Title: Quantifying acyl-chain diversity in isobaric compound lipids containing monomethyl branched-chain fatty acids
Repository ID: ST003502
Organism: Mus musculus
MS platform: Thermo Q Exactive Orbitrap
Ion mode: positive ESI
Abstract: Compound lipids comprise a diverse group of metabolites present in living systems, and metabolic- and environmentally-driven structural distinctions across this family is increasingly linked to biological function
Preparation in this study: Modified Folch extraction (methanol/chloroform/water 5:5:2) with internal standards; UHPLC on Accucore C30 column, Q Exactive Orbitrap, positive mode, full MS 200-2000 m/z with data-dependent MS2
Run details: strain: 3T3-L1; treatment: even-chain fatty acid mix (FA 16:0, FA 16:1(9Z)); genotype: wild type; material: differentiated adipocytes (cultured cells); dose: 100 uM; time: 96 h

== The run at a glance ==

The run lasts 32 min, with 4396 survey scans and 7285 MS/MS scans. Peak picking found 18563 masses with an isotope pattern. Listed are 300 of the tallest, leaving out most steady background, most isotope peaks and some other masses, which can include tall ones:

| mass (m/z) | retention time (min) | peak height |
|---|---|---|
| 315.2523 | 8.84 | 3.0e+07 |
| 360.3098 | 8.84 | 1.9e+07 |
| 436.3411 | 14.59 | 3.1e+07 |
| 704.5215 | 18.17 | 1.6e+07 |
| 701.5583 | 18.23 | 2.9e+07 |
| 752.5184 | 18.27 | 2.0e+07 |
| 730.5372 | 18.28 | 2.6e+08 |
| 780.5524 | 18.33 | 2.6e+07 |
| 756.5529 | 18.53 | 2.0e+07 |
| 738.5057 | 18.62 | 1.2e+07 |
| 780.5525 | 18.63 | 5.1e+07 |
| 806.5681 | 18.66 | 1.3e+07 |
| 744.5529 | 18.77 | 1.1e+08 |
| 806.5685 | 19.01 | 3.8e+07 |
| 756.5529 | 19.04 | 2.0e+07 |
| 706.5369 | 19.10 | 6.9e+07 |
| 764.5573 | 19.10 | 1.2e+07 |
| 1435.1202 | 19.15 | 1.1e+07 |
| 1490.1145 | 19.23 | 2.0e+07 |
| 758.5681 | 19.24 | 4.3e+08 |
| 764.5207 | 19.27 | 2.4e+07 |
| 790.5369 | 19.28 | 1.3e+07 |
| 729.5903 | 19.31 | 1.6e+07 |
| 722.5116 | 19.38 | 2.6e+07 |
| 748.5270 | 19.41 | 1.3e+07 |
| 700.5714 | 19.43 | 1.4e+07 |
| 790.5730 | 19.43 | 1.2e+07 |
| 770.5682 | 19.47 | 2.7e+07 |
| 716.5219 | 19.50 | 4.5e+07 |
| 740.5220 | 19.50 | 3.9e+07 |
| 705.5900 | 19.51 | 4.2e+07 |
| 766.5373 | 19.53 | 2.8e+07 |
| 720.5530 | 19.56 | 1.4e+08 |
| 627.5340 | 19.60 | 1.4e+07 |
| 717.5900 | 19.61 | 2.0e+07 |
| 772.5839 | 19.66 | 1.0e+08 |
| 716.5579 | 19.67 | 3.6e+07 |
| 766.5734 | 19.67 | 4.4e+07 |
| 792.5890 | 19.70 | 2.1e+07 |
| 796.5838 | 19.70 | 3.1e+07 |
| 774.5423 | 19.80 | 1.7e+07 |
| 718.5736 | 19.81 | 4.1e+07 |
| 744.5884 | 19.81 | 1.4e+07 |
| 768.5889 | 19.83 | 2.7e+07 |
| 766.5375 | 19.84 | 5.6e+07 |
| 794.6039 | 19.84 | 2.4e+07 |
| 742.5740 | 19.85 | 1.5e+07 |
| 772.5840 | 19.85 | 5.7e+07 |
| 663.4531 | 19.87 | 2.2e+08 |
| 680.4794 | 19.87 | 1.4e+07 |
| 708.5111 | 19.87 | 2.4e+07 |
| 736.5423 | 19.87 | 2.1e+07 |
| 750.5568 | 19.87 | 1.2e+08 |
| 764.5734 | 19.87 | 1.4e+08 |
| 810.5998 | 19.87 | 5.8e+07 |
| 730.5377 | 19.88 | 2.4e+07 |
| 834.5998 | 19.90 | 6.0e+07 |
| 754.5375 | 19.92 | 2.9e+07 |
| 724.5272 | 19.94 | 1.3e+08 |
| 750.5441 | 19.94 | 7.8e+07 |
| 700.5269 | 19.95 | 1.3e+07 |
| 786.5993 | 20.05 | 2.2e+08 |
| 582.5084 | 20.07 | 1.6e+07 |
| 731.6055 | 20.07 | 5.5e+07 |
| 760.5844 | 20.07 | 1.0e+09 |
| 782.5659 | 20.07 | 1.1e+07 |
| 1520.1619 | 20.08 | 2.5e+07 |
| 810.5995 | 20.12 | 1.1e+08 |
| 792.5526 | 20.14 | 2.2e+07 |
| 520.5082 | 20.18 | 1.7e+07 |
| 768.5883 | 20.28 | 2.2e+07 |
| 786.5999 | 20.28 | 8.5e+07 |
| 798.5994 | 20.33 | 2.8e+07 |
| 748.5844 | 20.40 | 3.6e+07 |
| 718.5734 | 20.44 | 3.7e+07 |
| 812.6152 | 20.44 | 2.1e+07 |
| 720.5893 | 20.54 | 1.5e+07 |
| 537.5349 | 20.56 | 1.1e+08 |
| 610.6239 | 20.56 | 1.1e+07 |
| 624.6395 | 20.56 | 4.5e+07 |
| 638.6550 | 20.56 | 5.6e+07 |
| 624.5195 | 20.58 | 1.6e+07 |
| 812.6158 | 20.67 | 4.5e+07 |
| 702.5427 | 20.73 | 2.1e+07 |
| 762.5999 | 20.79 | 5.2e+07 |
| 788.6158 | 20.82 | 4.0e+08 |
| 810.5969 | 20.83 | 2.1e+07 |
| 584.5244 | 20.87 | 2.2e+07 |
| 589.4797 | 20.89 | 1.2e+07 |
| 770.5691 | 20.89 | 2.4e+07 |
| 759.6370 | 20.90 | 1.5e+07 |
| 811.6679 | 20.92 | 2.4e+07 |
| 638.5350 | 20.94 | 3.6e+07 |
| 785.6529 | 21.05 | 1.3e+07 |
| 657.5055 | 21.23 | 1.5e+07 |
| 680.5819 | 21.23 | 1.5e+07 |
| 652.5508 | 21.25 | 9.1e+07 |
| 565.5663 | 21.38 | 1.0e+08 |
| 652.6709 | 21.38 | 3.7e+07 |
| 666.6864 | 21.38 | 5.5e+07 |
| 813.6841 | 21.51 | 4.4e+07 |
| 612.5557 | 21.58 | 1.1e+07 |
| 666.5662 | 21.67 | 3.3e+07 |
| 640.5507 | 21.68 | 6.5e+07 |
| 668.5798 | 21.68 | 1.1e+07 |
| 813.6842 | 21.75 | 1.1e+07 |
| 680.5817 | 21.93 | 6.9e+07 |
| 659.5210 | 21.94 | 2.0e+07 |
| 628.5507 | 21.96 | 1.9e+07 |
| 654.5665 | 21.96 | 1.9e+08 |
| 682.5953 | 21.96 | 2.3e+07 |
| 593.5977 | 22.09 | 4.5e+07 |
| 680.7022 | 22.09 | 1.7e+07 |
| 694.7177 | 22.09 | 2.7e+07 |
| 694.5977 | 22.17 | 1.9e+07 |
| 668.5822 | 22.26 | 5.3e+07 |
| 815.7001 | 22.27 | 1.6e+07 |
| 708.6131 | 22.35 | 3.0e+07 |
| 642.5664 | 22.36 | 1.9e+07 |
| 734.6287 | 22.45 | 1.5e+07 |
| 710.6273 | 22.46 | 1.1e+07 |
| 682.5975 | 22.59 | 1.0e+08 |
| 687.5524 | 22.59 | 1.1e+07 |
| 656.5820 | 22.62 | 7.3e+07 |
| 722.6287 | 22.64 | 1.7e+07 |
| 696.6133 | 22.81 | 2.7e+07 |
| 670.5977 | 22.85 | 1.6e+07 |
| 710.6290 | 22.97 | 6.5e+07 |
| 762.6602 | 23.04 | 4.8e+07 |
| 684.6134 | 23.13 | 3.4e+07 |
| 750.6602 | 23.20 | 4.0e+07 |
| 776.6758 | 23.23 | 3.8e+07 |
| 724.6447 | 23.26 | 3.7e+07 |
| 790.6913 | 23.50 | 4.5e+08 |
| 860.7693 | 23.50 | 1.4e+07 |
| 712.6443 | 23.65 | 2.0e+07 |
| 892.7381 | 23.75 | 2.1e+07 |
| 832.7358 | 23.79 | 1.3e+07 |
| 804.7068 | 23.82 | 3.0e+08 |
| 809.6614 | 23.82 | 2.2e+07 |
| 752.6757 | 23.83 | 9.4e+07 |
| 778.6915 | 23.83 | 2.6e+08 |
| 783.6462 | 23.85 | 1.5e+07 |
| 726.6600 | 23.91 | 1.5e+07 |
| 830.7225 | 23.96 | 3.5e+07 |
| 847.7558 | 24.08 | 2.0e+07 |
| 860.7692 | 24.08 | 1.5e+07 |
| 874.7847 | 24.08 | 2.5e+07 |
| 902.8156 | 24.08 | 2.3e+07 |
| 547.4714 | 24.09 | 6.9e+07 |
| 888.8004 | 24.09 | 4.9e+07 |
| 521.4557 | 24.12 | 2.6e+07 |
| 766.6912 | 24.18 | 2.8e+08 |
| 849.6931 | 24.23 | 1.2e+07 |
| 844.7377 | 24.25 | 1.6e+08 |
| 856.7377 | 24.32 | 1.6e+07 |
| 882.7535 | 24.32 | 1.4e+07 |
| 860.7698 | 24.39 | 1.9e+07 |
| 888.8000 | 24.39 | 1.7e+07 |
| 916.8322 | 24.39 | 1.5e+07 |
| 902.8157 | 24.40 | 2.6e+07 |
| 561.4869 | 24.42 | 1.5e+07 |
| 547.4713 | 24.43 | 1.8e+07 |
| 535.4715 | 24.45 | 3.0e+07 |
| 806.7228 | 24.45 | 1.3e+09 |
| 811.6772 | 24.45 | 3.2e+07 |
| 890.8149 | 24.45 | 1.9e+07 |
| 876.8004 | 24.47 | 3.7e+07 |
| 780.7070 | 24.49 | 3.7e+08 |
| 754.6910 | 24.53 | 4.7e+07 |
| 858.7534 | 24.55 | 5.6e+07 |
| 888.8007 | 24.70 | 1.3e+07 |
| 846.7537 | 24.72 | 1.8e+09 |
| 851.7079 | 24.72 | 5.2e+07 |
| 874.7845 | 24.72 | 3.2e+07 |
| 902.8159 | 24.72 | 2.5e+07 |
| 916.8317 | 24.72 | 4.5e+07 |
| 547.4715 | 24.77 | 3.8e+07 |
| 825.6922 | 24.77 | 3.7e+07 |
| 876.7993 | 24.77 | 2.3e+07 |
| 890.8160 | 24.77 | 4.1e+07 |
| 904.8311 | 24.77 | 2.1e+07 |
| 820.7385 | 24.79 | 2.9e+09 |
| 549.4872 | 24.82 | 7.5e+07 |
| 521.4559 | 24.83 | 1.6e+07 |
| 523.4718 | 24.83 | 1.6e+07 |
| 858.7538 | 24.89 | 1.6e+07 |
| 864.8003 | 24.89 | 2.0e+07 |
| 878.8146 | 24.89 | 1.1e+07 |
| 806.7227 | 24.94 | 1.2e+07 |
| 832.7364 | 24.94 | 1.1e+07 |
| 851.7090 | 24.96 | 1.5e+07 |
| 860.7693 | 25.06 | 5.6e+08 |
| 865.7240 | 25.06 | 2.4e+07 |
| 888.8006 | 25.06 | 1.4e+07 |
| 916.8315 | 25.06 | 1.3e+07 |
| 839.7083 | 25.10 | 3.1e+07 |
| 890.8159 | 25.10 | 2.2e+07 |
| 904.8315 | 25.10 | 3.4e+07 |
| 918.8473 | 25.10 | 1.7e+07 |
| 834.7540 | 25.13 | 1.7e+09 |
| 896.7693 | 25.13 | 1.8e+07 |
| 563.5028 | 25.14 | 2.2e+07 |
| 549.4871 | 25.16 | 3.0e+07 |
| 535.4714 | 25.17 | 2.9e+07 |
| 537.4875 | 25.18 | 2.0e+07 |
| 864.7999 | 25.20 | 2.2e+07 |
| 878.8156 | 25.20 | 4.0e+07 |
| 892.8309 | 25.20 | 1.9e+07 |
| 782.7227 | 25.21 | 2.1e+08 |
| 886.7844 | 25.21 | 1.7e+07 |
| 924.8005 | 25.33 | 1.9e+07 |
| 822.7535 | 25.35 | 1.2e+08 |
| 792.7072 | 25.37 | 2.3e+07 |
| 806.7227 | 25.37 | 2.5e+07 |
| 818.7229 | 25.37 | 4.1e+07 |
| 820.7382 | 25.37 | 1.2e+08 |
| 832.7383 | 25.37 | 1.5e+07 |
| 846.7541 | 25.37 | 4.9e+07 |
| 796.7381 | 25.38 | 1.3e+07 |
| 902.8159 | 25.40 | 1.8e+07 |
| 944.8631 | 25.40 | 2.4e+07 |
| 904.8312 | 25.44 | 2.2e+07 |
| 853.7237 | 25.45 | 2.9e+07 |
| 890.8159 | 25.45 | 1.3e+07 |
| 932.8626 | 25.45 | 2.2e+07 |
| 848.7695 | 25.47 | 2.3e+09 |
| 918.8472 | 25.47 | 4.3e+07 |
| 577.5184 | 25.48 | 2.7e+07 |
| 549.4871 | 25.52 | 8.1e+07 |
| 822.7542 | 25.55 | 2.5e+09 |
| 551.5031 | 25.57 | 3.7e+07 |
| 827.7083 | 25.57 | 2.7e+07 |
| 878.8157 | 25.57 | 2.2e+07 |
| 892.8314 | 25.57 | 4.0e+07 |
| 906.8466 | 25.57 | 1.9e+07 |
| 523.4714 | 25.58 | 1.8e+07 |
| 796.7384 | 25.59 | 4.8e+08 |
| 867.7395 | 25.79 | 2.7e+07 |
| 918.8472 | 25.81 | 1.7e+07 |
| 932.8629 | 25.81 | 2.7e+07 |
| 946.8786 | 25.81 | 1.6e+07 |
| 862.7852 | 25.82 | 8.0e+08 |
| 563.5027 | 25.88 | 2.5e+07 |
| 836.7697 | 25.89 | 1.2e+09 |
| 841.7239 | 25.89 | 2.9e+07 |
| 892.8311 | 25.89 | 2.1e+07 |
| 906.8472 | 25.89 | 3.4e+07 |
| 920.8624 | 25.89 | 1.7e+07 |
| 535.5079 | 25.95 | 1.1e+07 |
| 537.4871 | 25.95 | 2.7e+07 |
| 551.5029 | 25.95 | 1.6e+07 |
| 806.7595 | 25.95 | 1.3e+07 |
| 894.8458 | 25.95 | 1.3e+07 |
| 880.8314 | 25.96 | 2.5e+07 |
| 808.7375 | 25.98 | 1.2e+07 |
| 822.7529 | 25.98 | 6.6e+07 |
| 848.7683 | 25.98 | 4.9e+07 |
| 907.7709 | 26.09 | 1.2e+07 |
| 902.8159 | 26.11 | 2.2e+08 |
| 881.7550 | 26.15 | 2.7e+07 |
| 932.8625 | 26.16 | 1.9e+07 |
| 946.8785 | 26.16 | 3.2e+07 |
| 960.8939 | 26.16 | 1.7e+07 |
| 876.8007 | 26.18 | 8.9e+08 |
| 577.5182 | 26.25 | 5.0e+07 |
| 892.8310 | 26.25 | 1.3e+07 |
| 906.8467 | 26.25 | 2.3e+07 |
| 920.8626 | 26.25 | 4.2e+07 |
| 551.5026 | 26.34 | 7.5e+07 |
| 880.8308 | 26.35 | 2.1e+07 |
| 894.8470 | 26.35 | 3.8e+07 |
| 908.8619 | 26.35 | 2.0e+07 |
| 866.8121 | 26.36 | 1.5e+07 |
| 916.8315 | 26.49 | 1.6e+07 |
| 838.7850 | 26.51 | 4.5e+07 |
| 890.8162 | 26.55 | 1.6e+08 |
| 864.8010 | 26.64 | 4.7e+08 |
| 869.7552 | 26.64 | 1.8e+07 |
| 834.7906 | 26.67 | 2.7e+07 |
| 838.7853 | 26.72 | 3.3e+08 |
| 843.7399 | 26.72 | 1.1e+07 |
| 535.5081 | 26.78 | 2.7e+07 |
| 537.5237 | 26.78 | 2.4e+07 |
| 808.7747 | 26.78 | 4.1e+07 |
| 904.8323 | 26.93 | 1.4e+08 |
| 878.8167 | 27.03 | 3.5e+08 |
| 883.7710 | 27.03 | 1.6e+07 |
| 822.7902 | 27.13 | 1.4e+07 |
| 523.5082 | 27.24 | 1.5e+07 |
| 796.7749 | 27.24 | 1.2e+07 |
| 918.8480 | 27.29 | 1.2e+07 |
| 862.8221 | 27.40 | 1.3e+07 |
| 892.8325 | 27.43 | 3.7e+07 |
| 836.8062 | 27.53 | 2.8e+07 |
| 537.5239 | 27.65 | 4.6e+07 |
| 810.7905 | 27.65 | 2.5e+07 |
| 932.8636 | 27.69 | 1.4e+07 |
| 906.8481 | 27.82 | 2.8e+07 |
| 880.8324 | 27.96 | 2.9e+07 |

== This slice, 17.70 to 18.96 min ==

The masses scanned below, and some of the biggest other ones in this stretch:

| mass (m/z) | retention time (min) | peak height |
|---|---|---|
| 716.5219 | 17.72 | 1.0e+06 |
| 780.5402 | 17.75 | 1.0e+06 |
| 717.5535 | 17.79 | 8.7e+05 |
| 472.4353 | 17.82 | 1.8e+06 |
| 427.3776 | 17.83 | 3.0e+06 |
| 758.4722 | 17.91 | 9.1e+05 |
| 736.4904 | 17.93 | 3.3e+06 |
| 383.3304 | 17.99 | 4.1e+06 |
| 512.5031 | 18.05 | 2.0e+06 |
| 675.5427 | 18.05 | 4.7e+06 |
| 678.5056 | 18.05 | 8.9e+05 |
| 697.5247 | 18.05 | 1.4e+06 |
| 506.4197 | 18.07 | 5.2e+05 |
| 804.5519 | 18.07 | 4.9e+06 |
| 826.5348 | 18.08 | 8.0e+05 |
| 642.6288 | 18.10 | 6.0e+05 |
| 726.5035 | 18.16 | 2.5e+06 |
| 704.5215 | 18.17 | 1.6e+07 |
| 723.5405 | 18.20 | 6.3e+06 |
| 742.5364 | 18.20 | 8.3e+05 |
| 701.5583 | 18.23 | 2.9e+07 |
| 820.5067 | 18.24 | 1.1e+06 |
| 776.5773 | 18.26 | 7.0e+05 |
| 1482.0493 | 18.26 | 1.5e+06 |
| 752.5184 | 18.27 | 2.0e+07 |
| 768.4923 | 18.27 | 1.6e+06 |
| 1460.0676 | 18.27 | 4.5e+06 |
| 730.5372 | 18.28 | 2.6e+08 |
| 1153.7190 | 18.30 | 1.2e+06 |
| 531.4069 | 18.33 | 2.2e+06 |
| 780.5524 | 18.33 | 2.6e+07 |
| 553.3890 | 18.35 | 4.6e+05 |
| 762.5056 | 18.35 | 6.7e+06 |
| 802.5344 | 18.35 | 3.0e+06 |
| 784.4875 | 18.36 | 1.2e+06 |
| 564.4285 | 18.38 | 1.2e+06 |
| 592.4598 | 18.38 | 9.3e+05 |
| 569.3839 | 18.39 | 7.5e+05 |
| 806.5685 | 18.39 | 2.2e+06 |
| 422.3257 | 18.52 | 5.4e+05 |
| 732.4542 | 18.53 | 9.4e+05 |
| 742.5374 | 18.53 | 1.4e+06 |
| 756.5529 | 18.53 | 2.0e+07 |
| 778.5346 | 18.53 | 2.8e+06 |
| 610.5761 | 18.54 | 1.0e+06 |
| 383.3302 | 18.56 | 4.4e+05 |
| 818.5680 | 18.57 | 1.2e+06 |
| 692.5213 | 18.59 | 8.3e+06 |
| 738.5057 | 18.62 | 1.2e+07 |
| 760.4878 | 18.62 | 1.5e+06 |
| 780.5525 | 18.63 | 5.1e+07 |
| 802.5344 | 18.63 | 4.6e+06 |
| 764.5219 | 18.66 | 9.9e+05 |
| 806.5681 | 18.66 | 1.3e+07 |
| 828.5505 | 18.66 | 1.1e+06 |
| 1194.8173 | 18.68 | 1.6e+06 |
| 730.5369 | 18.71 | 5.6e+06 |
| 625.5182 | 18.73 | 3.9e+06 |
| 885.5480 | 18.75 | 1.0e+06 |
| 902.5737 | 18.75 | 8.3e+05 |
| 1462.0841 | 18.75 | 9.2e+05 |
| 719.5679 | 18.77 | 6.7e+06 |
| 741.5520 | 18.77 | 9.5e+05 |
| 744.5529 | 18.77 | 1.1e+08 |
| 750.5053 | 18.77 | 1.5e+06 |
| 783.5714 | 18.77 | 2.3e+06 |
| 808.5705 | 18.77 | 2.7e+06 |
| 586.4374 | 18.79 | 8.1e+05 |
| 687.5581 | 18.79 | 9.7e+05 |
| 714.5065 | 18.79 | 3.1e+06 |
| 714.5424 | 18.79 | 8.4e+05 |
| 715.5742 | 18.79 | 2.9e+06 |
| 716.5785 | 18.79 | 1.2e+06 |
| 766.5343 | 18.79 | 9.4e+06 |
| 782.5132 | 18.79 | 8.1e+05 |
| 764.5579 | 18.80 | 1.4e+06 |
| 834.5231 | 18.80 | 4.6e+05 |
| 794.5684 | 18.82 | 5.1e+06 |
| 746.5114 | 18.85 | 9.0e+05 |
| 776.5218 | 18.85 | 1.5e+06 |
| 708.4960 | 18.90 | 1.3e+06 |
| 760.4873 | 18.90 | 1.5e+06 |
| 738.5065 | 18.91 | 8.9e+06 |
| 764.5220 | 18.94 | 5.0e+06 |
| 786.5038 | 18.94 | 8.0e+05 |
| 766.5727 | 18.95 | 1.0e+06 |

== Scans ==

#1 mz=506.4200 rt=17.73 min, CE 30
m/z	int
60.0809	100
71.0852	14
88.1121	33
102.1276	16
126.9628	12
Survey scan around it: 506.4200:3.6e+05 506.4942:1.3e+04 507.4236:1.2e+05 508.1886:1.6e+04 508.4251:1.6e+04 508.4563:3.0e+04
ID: Ion formula probably C31H56NO4+.
Peak assignments: 71.0852 = C5H11+

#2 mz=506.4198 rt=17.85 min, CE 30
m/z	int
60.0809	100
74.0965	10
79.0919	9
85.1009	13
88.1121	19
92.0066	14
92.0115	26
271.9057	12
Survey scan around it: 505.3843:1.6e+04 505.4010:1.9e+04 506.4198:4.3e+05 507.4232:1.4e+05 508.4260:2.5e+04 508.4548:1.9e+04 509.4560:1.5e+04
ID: The ion is C31H56NO4+. This scan alone may not settle the call.
Peak assignments: 85.1009 = C6H13+

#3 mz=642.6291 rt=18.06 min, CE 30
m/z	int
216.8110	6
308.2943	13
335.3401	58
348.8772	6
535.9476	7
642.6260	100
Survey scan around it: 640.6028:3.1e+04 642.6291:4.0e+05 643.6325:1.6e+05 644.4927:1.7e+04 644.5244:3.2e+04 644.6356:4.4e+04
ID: C42H80N3O+; most likely C42H80N3O as [M]+. No structure assigned.
Structure candidates for C42H80N3O [M]+, most likely first: CCCCCCCCC=CCCCCCCCC(=O)NCC[N+]1(CC)CCN=C1CCCCCCCC=CCCCCCCCC (0.43) | CCCCCCCCC=CCCCCCCCCC1=NCC[N+]1(C)CCNC(=O)CCCCCCCC=CCCCCCCCC (0.04) | CCCCCCCCC=CCCCCCCCC(=O)NCC[N+]1=C(CCCCCCCC=CCCCCCCCC)N(CC)CC1 (0.03) | none of these (0.50)
Peak assignments: 308.2943 = C20H38NO+ | 335.3401 = C22H43N2+ | 642.6260 = C42H80N3O+ (precursor)

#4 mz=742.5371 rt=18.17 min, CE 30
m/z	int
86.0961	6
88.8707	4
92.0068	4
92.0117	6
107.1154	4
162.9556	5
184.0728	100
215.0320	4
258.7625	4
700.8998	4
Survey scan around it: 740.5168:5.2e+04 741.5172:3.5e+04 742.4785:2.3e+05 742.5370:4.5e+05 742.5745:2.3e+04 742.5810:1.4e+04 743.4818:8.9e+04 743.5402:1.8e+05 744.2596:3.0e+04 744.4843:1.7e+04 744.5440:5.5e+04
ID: Ion formula probably C41H77NO8P+.
Peak assignments: 86.0961 = C5H12N+ | 184.0728 = C5H15NO4P+

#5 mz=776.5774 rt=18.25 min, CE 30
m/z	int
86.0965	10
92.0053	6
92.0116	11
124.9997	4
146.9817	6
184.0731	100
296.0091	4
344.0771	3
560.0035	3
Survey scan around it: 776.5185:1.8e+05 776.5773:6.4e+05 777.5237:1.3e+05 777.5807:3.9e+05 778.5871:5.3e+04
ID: C42H83NO9P+; most likely C42H82NO9P as [M+H]+. No structure assigned. Class: Glycerophospholipids.
Peak assignments: 86.0965 = C5H12N+ | 124.9997 = C2H6O4P+ | 184.0731 = C5H15NO4P+

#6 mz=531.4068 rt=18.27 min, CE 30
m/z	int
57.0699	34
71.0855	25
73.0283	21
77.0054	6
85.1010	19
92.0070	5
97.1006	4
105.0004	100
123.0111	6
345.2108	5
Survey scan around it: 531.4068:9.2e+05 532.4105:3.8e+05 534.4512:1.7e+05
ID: [M+H]+ of C30H58O5S; probably CCCCCCCCCCCCOC(=O)CCSCCC(=O)OCCCCCCC(O)CCCCC or a near isomer. Class: Carboxylic acids and derivatives.
Peak assignments: 57.0699 = C4H9+ | 71.0855 = C5H11+ | 73.0283 = C3H5O2+ | 77.0054 = C2H5OS+ | 85.1010 = C6H13+ | 97.1006 = C7H13+ | 105.0004 = C3H5O2S+ | 123.0111 = C3H7O3S+

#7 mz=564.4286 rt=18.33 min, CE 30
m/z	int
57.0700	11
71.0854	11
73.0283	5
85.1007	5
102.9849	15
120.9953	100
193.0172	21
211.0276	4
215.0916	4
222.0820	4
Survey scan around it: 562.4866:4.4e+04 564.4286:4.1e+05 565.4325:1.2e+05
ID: C30H62NO6S+; most likely C30H58O6S as [M+NH4]+. No structure assigned.
Structure candidates for C30H58O6S [M+NH4]+, most likely first: Propanoic acid, 3,3'-sulfonylbis-, didodecyl ester, CCCCCCCCCCCCOC(=O)CCS(=O)(=O)CCC(=O)OCCCCCCCCCCCC (0.46) | none of these (0.54)
Peak assignments: 57.0700 = C4H9+ | 71.0854 = C5H11+ | 73.0283 = C3H5O2+ | 85.1007 = C6H13+ | 102.9849 = C3H3O2S+ | 120.9953 = C3H5O3S+ | 215.0916 = C10H15O5+

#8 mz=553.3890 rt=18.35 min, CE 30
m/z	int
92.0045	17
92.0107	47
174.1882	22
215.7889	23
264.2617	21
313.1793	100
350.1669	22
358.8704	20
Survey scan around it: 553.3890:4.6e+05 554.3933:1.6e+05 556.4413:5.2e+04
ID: Appears at about the same time as scan 6, and together they fit one molecule, C30H58O5S, as [M+H]+ there and [M+Na]+ here. [M+Na]+ of C30H58O5S; probably CCCCCCCCCCCCOC(=O)CCSCCC(=O)OCCCCCCC(O)CCCCC or a near isomer. Class: Carboxylic acids and derivatives. Another ion of the same compound would help confirm this.
Peak assignments: 313.1793 = C15H30NaO3S+

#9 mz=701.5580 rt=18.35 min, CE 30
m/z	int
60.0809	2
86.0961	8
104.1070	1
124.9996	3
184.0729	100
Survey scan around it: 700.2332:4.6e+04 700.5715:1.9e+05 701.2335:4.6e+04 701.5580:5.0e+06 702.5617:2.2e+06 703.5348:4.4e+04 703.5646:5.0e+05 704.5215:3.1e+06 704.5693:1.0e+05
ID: sphingomyelin; SM 34:2;O2; C39H77N2O6P; [M+H]+.
Peak assignments: 86.0961 = C5H12N+ | 184.0729 = C5H15NO4P+

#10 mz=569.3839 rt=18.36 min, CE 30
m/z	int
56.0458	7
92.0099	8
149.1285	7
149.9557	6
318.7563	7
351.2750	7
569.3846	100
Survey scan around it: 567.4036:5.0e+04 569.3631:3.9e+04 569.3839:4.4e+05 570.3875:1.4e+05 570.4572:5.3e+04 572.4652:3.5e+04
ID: Comes out with scan 7, and together they fit one molecule, C30H58O6S, as [M+NH4]+ there and [M+Na]+ here. So this ion is probably C30H58NaO6S+.

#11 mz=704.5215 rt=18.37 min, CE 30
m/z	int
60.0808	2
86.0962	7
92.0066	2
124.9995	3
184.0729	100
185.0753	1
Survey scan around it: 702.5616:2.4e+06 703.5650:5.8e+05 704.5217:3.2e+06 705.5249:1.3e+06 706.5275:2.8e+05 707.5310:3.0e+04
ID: [M+H]+ of PC 30:1, C38H74NO8P (rule-based lipid annotation). Sum composition; the individual chains are not resolved.
Peak assignments: 86.0962 = C5H12N+ | 184.0729 = C5H15NO4P+

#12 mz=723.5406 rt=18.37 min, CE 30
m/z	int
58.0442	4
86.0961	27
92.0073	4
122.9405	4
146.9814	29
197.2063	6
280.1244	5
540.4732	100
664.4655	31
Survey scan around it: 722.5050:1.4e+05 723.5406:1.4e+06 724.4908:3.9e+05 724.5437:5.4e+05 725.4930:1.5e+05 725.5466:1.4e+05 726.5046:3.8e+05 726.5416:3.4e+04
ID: Appears at about the same time as scan 9, and the two masses fit one molecule, C39H77N2O6P, as [M+H]+ there and [M+Na]+ here. [M+Na]+ of SM 34:2;O2, C39H77N2O6P.
Peak assignments: 86.0961 = C5H12N+ | 146.9814 = C2H5NaO4P+ | 540.4732 = C34H63NNaO2+ | 664.4655 = C36H68NNaO6P+ loss of C3H9N

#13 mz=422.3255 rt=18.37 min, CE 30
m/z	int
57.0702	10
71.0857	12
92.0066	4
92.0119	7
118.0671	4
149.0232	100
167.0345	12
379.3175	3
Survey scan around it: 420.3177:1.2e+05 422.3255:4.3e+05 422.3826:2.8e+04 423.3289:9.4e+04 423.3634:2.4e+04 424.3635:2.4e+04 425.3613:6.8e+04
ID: C25H44NO4+; most likely C25H40O4 as [M+NH4]+. No structure assigned. Class: Benzene and substituted derivatives.
Peak assignments: 57.0702 = C4H9+ | 71.0857 = C5H11+ | 149.0232 = C8H5O3+

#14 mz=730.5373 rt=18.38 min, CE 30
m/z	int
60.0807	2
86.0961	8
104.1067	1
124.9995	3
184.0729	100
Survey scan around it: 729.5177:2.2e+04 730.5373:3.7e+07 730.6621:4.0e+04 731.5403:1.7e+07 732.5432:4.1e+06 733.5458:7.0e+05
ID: Level 3: PC 32:2 | C40H76NO8P | [M+H]+.
Peak assignments: 86.0961 = C5H12N+ | 184.0729 = C5H15NO4P+

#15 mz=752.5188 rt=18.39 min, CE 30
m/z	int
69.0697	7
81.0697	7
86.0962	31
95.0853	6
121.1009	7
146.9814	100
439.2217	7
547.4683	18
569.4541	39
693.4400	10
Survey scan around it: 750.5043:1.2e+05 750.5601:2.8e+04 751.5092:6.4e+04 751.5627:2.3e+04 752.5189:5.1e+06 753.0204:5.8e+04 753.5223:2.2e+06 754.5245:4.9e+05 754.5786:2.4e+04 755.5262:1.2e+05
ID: Appears at about the same time as scan 14, and together they fit one molecule, C40H76NO8P, as [M+H]+ there and [M+Na]+ here. The ion is then C40H76NNaO8P+.
Peak assignments: 69.0697 = C5H9+ | 81.0697 = C6H9+ | 86.0962 = C5H12N+ | 95.0853 = C7H11+ | 121.1009 = C9H13+ | 146.9814 = C2H5NaO4P+ | 439.2217 = C21H37NaO6P+ | 547.4683 = C33H64NaO4+

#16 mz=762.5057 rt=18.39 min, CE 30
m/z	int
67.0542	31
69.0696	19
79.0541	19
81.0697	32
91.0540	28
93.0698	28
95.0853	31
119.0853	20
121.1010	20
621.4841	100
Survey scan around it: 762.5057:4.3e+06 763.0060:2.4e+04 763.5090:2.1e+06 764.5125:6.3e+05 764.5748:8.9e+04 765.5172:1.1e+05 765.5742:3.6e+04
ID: The ion is C43H73NO8P+. Class: Glycerophospholipids.
Peak assignments: 67.0542 = C5H7+ | 69.0696 = C5H9+ | 79.0541 = C6H7+ | 81.0697 = C6H9+ | 91.0540 = C7H7+ | 93.0698 = C7H9+ | 95.0853 = C7H11+ | 119.0853 = C9H11+ | 121.1010 = C9H13+

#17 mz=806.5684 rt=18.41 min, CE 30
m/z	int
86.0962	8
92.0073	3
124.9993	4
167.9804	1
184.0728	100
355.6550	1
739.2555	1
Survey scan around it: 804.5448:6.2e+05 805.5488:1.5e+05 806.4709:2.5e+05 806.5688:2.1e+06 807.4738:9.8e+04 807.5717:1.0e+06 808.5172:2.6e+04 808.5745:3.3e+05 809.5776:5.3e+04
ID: Lipid: PC 38:6 (C46H80NO8P, [M+H]+).
Peak assignments: 86.0962 = C5H12N+ | 124.9993 = C2H6O4P+ | 184.0728 = C5H15NO4P+

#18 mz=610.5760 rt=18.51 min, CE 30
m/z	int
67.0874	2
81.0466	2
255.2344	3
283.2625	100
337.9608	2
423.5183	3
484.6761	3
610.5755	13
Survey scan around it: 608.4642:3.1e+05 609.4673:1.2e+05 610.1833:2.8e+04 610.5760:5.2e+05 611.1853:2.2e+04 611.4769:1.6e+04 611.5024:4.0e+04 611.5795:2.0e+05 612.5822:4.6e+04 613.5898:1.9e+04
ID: Ion formula probably C38H76NO4+.
Structure candidates for C38H76NO4 [M]+, most likely first: bis(2-hexadecanoyloxyethyl)-dimethylazanium, CCCCCCCCCCCCCCCC(=O)OCC[N+](C)(C)CCOC(=O)CCCCCCCCCCCCCCC (0.46) | none of these (0.54)
Peak assignments: 283.2625 = C18H35O2+ | 610.5755 = C38H76NO4+ (precursor)

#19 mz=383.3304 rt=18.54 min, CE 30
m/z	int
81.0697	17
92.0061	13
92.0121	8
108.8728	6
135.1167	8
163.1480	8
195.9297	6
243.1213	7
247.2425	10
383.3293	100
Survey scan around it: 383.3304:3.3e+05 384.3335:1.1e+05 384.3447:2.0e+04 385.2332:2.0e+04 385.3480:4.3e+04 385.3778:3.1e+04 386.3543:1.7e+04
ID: Ion formula probably C27H43O+.

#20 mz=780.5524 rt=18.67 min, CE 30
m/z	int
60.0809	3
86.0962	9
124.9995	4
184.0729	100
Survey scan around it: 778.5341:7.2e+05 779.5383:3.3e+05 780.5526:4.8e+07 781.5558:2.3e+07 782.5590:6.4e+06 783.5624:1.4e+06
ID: C44H79NO8P+; most likely C44H78NO8P as [M+H]+. No structure assigned. Class: Glycerophospholipids.
Peak assignments: 86.0962 = C5H12N+ | 124.9995 = C2H6O4P+ | 184.0729 = C5H15NO4P+

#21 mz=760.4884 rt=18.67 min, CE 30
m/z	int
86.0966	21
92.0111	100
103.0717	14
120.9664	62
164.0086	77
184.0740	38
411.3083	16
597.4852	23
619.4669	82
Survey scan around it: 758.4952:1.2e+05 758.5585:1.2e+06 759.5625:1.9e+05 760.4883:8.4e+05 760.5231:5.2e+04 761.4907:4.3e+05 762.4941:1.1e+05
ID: The ion is C41H72NNaO8P+.
Peak assignments: 86.0966 = C5H12N+ | 92.0111 = C3H3NNaO+ | 164.0086 = C2H8NNaO4P+ | 619.4669 = C39H64NaO4+

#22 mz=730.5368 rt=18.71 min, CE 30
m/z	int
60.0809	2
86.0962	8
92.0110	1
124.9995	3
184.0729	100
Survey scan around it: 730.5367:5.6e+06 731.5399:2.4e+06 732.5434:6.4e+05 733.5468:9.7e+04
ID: phosphatidylcholine; PC 32:2; C40H76NO8P; [M+H]+.
Peak assignments: 86.0962 = C5H12N+ | 184.0729 = C5H15NO4P+

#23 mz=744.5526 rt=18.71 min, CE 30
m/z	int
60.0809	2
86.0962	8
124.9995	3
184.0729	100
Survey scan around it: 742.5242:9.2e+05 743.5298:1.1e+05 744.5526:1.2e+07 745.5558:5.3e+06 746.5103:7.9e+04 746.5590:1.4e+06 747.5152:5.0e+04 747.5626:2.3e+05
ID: C41H79NO8P+; most likely C41H78NO8P as [M+H]+. No structure assigned. Class: Glycerophospholipids.
Peak assignments: 86.0962 = C5H12N+ | 184.0729 = C5H15NO4P+

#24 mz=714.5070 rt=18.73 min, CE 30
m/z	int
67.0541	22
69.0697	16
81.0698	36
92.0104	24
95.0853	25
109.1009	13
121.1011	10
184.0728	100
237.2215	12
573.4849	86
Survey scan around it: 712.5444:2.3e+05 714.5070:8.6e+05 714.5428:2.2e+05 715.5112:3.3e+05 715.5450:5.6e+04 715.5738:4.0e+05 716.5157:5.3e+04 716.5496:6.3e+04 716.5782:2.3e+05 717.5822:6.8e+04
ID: The ion is C39H73NO8P+. Class: Glycerophospholipids.
Peak assignments: 67.0541 = C5H7+ | 69.0697 = C5H9+ | 81.0698 = C6H9+ | 95.0853 = C7H11+ | 109.1009 = C8H13+ | 121.1011 = C9H13+ | 184.0728 = C5H15NO4P+ | 237.2215 = C16H29O+ | 573.4849 = C37H65O4+

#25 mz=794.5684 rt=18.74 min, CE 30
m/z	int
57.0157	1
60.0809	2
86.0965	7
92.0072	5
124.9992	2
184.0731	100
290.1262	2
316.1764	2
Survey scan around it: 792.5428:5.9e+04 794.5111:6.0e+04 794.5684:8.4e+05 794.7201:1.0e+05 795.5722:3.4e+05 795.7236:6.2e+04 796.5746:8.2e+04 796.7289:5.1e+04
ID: The ion is C45H81NO8P+. Class: Glycerophospholipids.
Peak assignments: 86.0965 = C5H12N+ | 184.0731 = C5H15NO4P+

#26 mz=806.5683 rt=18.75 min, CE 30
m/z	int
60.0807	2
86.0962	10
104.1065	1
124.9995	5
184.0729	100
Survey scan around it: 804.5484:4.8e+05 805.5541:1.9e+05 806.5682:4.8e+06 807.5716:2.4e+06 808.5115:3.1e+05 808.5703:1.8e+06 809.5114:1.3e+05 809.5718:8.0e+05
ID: Fragments are those of a phosphatidylcholine. Mass fits PC 38:6, C46H80NO8P, as [M+H]+.
Peak assignments: 86.0962 = C5H12N+ | 124.9995 = C2H6O4P+ | 184.0729 = C5H15NO4P+

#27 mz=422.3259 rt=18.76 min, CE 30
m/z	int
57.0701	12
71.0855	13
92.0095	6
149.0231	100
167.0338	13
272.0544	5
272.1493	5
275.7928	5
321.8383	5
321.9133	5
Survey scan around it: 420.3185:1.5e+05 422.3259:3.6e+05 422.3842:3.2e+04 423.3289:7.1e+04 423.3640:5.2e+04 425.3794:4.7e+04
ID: C25H44NO4+; most likely C25H40O4 as [M+NH4]+. No structure assigned. Class: Benzene and substituted derivatives.
Peak assignments: 57.0701 = C4H9+ | 71.0855 = C5H11+ | 149.0231 = C8H5O3+ | 167.0338 = C8H7O4+

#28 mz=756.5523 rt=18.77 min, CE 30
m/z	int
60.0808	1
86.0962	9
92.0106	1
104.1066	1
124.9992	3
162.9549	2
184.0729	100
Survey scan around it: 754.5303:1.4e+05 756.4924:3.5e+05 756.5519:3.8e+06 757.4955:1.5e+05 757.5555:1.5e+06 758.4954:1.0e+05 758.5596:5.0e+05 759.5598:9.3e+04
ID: Level 3: PC 34:3 | C42H78NO8P | [M+H]+.
Peak assignments: 86.0962 = C5H12N+ | 184.0729 = C5H15NO4P+

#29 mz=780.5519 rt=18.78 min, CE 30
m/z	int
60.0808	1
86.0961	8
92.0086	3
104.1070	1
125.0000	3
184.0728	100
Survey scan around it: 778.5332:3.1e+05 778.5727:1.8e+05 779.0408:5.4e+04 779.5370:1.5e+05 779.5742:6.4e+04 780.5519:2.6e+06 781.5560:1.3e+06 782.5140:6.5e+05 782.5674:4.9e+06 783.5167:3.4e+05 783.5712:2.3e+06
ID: [M+H]+ of PC 36:5, C44H78NO8P (rule-based lipid annotation).
Peak assignments: 86.0961 = C5H12N+ | 184.0728 = C5H15NO4P+

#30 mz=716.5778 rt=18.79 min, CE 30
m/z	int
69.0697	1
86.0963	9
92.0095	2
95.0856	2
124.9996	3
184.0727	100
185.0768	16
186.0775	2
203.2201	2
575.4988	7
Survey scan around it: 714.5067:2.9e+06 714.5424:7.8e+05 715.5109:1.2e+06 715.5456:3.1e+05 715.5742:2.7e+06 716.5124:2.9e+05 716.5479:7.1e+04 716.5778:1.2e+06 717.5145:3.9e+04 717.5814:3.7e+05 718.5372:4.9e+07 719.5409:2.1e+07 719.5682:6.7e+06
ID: The ion is C40H80N2O6P+. The selected precursor is its M+1 isotope peak.

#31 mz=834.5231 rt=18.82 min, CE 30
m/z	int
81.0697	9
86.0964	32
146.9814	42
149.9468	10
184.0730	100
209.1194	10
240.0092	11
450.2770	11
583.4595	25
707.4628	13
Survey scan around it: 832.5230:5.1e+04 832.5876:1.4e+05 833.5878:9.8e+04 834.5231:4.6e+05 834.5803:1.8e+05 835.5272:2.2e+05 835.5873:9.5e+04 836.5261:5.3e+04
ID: Fragments with one fitting formula: 86.0964 C5H12N+, 81.0697 C6H9+. No confident formula. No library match.

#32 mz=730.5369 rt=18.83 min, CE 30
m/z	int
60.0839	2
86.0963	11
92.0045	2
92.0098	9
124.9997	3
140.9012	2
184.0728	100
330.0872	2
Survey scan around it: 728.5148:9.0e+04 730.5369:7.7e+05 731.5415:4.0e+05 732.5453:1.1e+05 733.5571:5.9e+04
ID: phosphatidylcholine; PC 32:2; C40H76NO8P; [M+H]+.
Peak assignments: 86.0963 = C5H12N+ | 184.0728 = C5H15NO4P+

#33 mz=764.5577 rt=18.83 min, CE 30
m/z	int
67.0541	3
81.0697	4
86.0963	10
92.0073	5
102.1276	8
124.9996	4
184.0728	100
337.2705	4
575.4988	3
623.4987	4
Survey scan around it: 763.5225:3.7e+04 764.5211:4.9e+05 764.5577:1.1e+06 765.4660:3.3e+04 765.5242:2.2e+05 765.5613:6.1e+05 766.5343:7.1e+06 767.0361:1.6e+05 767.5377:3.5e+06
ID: [M+H]+ of PC O-36:6, C44H78NO7P (rule-based lipid annotation).
Peak assignments: 86.0963 = C5H12N+ | 102.1276 = C6H16N+ | 124.9996 = C2H6O4P+ | 184.0728 = C5H15NO4P+

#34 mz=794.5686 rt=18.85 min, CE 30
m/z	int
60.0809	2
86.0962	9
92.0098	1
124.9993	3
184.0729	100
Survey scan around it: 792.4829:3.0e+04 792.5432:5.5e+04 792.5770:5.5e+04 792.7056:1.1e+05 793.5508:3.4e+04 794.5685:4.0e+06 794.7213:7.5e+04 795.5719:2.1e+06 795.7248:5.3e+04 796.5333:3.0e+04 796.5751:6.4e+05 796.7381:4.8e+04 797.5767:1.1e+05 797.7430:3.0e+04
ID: The ion is C45H81NO8P+.
Peak assignments: 86.0962 = C5H12N+ | 184.0729 = C5H15NO4P+

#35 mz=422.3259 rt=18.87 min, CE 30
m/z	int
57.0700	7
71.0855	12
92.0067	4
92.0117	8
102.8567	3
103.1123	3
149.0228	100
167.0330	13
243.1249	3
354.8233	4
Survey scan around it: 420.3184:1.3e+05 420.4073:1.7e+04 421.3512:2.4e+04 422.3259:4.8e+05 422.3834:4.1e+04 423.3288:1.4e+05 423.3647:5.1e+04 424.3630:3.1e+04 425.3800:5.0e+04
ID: C25H44NO4+; most likely C25H40O4 as [M+NH4]+. No structure assigned. Class: Benzene and substituted derivatives.
Peak assignments: 57.0700 = C4H9+ | 71.0855 = C5H11+ | 149.0228 = C8H5O3+ | 167.0330 = C8H7O4+

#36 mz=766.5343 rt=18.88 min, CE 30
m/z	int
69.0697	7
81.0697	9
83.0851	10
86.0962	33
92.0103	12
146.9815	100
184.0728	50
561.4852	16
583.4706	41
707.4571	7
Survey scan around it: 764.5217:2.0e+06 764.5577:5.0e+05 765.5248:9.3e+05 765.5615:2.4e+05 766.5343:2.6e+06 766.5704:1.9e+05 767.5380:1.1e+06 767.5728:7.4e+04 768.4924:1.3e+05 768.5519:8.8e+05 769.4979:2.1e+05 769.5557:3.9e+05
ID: Elutes with scan 23, and the two masses fit one molecule, C41H78NO8P, as [M+H]+ there and [M+Na]+ here. So this ion is probably C41H78NNaO8P+.
Peak assignments: 69.0697 = C5H9+ | 81.0697 = C6H9+ | 83.0851 = C6H11+ | 86.0962 = C5H12N+ | 92.0103 = C3H3NNaO+ | 146.9815 = C2H5NaO4P+ | 583.4706 = C38H63O4+

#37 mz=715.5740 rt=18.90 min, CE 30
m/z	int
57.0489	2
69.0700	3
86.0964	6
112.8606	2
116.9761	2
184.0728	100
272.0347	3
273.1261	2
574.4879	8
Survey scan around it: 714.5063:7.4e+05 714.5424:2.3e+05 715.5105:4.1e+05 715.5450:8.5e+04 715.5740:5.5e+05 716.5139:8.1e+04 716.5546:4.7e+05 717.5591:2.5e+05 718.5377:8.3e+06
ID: sphingomyelin; SM 35:2;O2; C40H79N2O6P; [M+H]+.
Peak assignments: 86.0964 = C5H12N+ | 184.0728 = C5H15NO4P+

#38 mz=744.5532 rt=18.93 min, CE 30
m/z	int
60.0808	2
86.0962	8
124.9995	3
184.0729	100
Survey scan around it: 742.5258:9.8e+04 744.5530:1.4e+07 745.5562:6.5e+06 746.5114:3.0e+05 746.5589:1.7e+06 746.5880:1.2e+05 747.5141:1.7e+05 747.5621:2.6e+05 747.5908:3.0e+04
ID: C41H79NO8P+; most likely C41H78NO8P as [M+H]+. No structure assigned. Class: Glycerophospholipids.
Peak assignments: 86.0962 = C5H12N+ | 184.0729 = C5H15NO4P+

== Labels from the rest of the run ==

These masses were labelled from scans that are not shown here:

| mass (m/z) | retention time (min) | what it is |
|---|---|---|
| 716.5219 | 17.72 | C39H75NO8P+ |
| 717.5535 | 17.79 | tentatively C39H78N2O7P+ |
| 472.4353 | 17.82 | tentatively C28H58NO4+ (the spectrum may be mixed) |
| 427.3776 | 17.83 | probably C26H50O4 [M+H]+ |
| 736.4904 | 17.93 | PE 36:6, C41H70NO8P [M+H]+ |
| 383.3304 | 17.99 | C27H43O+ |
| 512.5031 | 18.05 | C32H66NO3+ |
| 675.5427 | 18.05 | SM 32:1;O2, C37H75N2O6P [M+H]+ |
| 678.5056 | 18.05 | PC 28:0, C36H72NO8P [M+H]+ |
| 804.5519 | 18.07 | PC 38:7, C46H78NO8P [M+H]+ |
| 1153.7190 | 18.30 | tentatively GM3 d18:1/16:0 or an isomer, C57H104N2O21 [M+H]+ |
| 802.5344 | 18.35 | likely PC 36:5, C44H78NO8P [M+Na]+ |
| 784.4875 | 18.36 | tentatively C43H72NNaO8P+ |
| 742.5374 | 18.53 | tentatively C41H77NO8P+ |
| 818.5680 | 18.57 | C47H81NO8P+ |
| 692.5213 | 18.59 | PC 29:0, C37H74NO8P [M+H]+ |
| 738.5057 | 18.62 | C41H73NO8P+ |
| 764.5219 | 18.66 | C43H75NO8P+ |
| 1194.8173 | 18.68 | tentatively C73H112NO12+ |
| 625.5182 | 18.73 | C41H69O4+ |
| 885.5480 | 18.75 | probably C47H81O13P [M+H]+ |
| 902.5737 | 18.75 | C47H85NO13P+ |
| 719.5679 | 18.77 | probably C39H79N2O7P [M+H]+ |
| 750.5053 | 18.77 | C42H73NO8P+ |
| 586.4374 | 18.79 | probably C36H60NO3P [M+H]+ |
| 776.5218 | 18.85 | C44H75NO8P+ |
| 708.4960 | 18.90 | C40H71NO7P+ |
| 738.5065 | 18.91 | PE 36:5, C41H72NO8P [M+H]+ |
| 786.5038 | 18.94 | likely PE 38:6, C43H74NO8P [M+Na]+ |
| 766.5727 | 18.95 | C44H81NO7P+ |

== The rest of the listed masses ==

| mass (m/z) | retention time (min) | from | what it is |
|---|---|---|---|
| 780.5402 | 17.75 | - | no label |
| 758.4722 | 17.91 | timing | probably [M+Na]+ of the molecule that gives 736.4904 (PE 36:6) |
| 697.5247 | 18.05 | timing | probably [M+Na]+ of the molecule that gives 675.5427 (SM 32:1;O2) |
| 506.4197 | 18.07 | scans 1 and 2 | tentatively C31H56NO4+ |
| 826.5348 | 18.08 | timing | probably [M+Na]+ of the molecule that gives 804.5519 (PC 38:7) |
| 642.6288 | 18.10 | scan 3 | probably C42H80N3O [M]+ |
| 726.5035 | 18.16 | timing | probably [M+Na]+ of the molecule that gives 704.5215 (PC 30:1) |
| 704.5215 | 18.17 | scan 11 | PC 30:1, C38H74NO8P [M+H]+ |
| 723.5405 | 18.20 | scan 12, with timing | probably [M+Na]+ of the molecule that gives 701.5583 (SM 34:2;O2) |
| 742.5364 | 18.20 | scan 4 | tentatively C41H77NO8P+ |
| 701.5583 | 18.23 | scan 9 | SM 34:2;O2, C39H77N2O6P [M+H]+ |
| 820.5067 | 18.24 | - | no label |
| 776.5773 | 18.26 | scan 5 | probably C42H82NO9P [M+H]+ |
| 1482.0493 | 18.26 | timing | probably [2M+Na]+ of the molecule that gives 730.5372 (PC 32:2) |
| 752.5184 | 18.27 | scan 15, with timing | probably [M+Na]+ of the molecule that gives 730.5372 (PC 32:2) |
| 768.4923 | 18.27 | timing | probably [M+K]+ of the molecule that gives 730.5372 (PC 32:2) |
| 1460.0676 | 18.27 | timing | probably [2M+H]+ of the molecule that gives 730.5372 (PC 32:2) |
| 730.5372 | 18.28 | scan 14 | PC 32:2, C40H76NO8P [M+H]+ |
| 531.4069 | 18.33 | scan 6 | likely CCCCCCCCCCCCOC(=O)CCSCCC(=O)OCCCCCCC(O)CCCCC or an isomer, C30H58O5S [M+H]+, usually a lab contaminant |
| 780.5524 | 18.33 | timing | probably [M+H]+ of the molecule that gives 802.5344 (likely PC 36:5) |
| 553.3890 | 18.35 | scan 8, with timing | probably [M+Na]+ of the molecule that gives 531.4069 (likely CCCCCCCCCCCCOC(=O)CCSCCC(=O)OCCCCCCC(O)CCCCC or an isomer), usually a lab contaminant |
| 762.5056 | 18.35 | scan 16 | C43H73NO8P+ |
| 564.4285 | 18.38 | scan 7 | probably C30H58O6S [M+NH4]+ |
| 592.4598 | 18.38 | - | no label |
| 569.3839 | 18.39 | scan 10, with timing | probably [M+Na]+ of the molecule that gives 564.4285 (C30H58O6S) |
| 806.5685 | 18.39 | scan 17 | PC 38:6, C46H80NO8P [M+H]+ |
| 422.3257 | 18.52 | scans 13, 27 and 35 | probably C25H40O4 [M+NH4]+ |
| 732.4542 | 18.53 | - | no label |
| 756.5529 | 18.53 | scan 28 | PC 34:3, C42H78NO8P [M+H]+ |
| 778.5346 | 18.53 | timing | probably [M+Na]+ of the molecule that gives 756.5529 (PC 34:3) |
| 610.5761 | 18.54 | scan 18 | tentatively C38H76NO4+ |
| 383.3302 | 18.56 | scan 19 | tentatively C27H43O+ |
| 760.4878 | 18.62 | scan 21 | C41H72NNaO8P+ |
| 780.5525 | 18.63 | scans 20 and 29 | PC 36:5, C44H78NO8P [M+H]+ |
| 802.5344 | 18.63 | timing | probably [M+Na]+ of the molecule that gives 780.5525 (PC 36:5) |
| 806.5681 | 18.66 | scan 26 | PC 38:6, C46H80NO8P [M+H]+ |
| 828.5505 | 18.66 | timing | probably [M+Na]+ of the molecule that gives 806.5681 (PC 38:6) |
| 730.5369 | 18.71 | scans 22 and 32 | PC 32:2, C40H76NO8P [M+H]+ |
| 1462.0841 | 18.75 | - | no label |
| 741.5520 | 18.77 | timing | probably [M+Na]+ of the molecule that gives 719.5679 (C39H79N2O7P) |
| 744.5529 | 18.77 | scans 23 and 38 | probably C41H78NO8P [M+H]+ |
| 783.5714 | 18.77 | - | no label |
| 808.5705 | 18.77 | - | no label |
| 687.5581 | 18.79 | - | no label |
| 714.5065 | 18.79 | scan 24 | C39H73NO8P+ |
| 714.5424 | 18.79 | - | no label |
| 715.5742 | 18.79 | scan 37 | SM 35:2;O2, C40H79N2O6P [M+H]+ |
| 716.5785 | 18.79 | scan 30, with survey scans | probably an isotope peak of 715.5742 |
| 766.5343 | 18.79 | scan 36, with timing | probably [M+Na]+ of the molecule that gives 744.5529 (C41H78NO8P) |
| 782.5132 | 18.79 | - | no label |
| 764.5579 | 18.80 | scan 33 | PC O-36:6, C44H78NO7P [M+H]+ |
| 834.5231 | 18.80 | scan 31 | no label |
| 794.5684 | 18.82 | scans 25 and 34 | C45H81NO8P+ |
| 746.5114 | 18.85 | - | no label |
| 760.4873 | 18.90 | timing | probably [M+Na]+ of the molecule that gives 738.5065 (PE 36:5) |
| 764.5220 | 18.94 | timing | probably [M+H]+ of the molecule that gives 786.5038 (likely PE 38:6) |

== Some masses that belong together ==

- At 17.93 min, 2 masses probably come from one molecule, PE 36:6 (C41H70NO8P): 736.4904 [M+H]+ and 758.4722 [M+Na]+.
- At 18.05 min, 2 masses probably come from one molecule, SM 32:1;O2 (C37H75N2O6P): 675.5427 [M+H]+ and 697.5247 [M+Na]+.
- At 18.07 min, 2 masses probably come from one molecule, PC 38:7 (C46H78NO8P): 804.5519 [M+H]+ and 826.5348 [M+Na]+.
- At 18.17 min, 2 masses probably come from one molecule, PC 30:1 (C38H74NO8P): 704.5215 [M+H]+ and 726.5035 [M+Na]+.
- At 18.23 min, 2 masses probably come from one molecule, SM 34:2;O2 (C39H77N2O6P): 701.5583 [M+H]+ and 723.5405 [M+Na]+.
- At 18.28 min, 5 masses probably come from one molecule, PC 32:2 (C40H76NO8P): 730.5372 [M+H]+, 752.5184 [M+Na]+, 768.4923 [M+K]+, 1460.0676 [2M+H]+ and 1482.0493 [2M+Na]+.
- At 18.33 min, 2 masses probably come from one molecule, likely CCCCCCCCCCCCOC(=O)CCSCCC(=O)OCCCCCCC(O)CCCCC or an isomer (C30H58O5S), usually a lab contaminant: 531.4069 [M+H]+ and 553.3890 [M+Na]+.
- At 18.35 min, 2 masses probably come from one molecule, likely PC 36:5 (C44H78NO8P): 802.5344 [M+Na]+ and 780.5524 [M+H]+.
- At 18.38 min, 2 masses probably come from one molecule, C30H58O6S: 564.4285 [M+NH4]+ and 569.3839 [M+Na]+.
- At 18.53 min, 2 masses probably come from one molecule, PC 34:3 (C42H78NO8P): 756.5529 [M+H]+ and 778.5346 [M+Na]+.
- At 18.63 min, 2 masses probably come from one molecule, PC 36:5 (C44H78NO8P): 780.5525 [M+H]+ and 802.5344 [M+Na]+.
- At 18.66 min, 2 masses probably come from one molecule, PC 38:6 (C46H80NO8P): 806.5681 [M+H]+ and 828.5505 [M+Na]+.
- At 18.77 min, 2 masses probably come from one molecule, C41H78NO8P: 744.5529 [M+H]+ and 766.5343 [M+Na]+.
- At 18.77 min, 2 masses probably come from one molecule, C39H79N2O7P: 719.5679 [M+H]+ and 741.5520 [M+Na]+.
- At 18.91 min, 2 masses probably come from one molecule, PE 36:5 (C41H72NO8P): 738.5065 [M+H]+ and 760.4873 [M+Na]+.
- At 18.94 min, 2 masses probably come from one molecule, likely PE 38:6 (C43H74NO8P): 786.5038 [M+Na]+ and 764.5220 [M+H]+.